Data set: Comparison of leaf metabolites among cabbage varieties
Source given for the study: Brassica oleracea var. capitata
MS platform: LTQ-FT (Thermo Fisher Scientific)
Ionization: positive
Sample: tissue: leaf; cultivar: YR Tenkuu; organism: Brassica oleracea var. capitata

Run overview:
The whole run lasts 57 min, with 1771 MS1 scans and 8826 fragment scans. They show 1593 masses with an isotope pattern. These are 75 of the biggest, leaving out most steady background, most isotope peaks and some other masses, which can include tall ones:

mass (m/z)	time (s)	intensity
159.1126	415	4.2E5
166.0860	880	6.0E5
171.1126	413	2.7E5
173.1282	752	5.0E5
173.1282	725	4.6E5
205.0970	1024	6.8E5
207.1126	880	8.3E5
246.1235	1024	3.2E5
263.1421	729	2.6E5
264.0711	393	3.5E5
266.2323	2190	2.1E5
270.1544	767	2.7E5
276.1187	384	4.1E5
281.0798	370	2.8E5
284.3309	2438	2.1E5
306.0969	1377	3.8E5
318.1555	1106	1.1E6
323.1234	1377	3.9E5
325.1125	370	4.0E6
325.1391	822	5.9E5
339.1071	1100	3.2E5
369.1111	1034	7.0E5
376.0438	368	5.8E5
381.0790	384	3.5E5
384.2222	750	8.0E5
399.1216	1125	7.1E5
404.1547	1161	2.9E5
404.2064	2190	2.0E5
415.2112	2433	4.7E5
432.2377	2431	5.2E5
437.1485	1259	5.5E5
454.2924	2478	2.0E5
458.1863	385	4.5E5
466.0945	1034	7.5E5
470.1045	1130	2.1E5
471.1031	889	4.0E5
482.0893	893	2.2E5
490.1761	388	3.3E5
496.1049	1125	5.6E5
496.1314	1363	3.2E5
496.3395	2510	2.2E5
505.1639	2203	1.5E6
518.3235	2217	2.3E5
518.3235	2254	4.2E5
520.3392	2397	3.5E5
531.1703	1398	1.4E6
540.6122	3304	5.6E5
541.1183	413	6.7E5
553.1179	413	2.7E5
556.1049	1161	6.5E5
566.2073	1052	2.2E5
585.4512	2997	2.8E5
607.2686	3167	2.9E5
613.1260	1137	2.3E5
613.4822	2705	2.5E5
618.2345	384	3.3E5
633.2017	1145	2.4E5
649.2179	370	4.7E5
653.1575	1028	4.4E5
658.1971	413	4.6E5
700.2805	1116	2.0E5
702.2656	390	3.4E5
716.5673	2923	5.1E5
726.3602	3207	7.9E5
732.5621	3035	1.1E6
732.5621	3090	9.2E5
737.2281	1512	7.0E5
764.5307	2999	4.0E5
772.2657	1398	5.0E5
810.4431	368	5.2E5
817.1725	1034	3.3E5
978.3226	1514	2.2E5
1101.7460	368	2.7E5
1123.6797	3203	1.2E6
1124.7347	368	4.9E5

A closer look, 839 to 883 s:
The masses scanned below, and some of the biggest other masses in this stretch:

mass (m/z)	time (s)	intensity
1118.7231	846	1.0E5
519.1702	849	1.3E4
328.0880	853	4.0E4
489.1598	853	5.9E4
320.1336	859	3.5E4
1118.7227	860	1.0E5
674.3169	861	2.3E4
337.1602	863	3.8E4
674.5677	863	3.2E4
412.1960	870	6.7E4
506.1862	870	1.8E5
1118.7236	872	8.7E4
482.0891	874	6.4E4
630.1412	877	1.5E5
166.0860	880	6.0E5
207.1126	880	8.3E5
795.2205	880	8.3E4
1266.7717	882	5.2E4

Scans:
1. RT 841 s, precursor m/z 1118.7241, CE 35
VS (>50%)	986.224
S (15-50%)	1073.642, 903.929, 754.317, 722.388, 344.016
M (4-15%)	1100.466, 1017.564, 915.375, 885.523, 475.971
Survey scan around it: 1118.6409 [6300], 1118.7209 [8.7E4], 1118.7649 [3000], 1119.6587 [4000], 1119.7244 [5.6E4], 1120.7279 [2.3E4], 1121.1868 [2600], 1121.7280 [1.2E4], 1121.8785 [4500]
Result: Ion formula probably C60H96N9O11+. This ion alone may not settle the call. Much of the strong signal is not assigned to this ion.

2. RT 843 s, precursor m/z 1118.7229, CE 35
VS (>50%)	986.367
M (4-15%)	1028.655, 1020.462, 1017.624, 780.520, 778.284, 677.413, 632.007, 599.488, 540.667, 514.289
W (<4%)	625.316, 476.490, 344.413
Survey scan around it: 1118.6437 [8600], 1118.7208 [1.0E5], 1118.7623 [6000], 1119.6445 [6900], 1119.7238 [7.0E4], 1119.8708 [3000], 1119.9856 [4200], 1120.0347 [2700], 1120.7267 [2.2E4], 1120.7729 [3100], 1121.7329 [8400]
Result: Ion formula probably C60H96N9O11+. This ion alone may not settle the call. Much of the strong signal is not assigned to this ion.

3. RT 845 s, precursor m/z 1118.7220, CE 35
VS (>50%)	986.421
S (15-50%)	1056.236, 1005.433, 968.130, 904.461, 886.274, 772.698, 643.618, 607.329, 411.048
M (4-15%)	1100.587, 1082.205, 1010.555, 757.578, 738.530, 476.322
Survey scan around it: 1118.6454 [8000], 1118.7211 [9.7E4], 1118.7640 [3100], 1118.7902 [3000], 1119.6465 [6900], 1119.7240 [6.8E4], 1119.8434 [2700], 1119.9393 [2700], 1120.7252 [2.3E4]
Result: Ion formula probably C60H96N9O11+. This ion alone may not settle the call. Much of the strong signal is not assigned to this ion.

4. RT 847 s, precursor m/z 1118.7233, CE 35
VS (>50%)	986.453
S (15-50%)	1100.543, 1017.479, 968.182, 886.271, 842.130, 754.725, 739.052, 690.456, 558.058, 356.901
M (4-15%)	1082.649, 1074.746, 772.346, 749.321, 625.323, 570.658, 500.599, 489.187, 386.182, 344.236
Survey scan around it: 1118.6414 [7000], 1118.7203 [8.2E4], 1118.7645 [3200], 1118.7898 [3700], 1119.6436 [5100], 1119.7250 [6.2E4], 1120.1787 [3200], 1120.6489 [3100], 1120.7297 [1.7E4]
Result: Ion formula probably C60H96N9O11+. This ion alone may not settle the call. Much of the strong signal is not assigned to this ion.

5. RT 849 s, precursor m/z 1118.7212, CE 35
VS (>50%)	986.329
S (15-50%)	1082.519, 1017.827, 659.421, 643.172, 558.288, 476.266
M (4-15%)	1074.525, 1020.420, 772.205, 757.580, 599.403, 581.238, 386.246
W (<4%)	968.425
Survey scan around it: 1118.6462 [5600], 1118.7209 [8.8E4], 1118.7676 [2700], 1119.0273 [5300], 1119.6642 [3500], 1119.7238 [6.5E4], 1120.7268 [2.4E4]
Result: Ion formula probably C60H96N9O11+. This ion alone may not settle the call. Much of the strong signal is not assigned to this ion.

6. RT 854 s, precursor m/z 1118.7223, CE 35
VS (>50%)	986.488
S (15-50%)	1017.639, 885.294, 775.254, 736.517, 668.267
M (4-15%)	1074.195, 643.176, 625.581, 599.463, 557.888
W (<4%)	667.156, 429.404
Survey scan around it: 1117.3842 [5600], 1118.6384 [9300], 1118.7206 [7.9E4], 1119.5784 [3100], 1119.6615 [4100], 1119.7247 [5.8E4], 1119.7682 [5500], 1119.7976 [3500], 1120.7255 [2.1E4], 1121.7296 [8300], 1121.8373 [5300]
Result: Ion formula probably C60H96N9O11+. A better scan would help confirm this. Much of the strong signal is not assigned to this ion.

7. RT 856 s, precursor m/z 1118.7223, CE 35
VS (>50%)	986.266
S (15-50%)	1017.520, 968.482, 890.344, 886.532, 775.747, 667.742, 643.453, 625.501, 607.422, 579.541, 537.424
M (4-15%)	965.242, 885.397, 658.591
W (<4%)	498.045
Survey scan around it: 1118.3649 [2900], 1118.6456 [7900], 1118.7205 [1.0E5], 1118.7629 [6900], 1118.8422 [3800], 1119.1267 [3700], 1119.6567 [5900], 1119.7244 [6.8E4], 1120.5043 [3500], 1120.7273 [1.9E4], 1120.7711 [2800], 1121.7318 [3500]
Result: Ion formula probably C60H96N9O11+. A better scan would help confirm this. Much of the strong signal is not assigned to this ion.

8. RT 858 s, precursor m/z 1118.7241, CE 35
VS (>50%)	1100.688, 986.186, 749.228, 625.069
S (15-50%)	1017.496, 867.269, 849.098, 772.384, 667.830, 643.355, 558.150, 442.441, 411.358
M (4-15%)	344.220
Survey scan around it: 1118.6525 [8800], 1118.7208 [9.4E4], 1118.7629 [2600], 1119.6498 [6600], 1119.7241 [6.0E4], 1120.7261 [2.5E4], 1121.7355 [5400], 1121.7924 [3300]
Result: Ion formula probably C60H96N9O11+. A better scan would help confirm this. Much of the strong signal is not assigned to this ion.

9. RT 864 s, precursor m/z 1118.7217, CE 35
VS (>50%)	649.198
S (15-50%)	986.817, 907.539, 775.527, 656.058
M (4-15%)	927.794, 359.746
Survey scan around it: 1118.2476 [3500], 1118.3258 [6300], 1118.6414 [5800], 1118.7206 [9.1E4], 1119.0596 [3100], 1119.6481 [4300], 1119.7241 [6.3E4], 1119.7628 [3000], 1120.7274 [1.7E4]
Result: [M+NH4]+ of C60H92N8O11; probably Aureobasidin A, CCC(C)C1NC(=O)C2CCCN2C(=O)C(Cc2ccccc2)N(C)C(=O)C(Cc2ccccc2)NC(=O)C(C(C)C)N(C)C(=O)C(C(C)CC)OC(=O)C(C(C)(C)O)N(C)C(=O)C(CC(C)C)NC(=O)C(C(C)C)N(C)C1=O or a near isomer. A better scan would help confirm this. Confidence 0.74.
Peaks: 907.539 = C50H75N4O11+

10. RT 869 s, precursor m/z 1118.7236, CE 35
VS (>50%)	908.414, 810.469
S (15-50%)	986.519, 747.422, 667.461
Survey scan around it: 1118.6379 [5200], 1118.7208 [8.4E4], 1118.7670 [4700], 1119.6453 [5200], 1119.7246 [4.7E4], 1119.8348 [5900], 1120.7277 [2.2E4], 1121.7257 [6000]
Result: Ion formula probably C60H96N9O11+. A better scan would help confirm this. Much of the strong signal is not assigned to this ion.

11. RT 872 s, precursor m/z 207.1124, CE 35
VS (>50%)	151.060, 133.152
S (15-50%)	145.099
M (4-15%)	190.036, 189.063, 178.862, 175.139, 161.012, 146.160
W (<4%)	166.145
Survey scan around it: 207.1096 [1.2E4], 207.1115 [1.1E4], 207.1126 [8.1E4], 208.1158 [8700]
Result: Ion formula probably C11H15N2O2+. This ion alone may not settle the call. Much of the strong signal is not assigned to this ion.

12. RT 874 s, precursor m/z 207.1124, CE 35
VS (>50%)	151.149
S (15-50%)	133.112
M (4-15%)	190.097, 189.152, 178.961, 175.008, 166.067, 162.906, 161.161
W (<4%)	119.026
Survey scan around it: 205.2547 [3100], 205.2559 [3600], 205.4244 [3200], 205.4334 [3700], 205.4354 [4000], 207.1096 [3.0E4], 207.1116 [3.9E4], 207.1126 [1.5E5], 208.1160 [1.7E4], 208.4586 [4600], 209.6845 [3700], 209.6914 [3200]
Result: Ion formula probably C11H15N2O2+. This ion alone may not settle the call. Much of the strong signal is not assigned to this ion.

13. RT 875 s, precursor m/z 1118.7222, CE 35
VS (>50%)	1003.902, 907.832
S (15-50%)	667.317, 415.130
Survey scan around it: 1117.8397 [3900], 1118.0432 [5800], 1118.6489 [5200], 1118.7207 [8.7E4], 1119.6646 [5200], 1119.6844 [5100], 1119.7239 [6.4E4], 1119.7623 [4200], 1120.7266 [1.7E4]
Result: Ion formula probably C60H96N9O11+. A better scan would help confirm this. Much of the strong signal is not assigned to this ion.

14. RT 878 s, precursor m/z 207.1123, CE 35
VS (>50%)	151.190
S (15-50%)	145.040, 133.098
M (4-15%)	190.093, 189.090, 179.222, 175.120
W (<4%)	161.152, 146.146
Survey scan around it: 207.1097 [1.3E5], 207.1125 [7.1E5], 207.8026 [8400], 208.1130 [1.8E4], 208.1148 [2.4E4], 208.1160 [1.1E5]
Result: Ion formula probably C11H15N2O2+. This ion alone may not settle the call. Much of the strong signal is not assigned to this ion.

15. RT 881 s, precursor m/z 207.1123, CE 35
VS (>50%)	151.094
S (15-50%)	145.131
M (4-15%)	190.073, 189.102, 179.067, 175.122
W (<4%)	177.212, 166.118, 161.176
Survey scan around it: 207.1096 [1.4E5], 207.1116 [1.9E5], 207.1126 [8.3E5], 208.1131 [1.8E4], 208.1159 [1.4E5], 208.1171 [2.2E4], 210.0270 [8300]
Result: Ion formula probably C11H15N2O2+. This ion alone may not settle the call. Much of the strong signal is not assigned to this ion.

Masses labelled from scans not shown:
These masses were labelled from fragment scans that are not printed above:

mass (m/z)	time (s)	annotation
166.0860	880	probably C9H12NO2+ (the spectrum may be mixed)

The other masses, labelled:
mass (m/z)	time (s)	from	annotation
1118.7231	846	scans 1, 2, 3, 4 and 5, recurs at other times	tentatively C60H96N9O11+ (the spectrum may be mixed) (perhaps background, or a peak's tail)
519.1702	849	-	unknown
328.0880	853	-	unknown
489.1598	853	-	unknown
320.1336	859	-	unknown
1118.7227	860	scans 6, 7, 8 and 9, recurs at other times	likely Aureobasidin A or an isomer, C60H92N8O11 [M+NH4]+ (perhaps background, or a peak's tail)
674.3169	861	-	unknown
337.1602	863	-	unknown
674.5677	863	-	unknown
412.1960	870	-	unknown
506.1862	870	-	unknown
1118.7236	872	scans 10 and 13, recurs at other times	tentatively C60H96N9O11+ (the spectrum may be mixed) (perhaps background, or a peak's tail)
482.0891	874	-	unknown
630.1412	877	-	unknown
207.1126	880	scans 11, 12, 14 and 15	tentatively C11H15N2O2+ (the spectrum may be mixed)
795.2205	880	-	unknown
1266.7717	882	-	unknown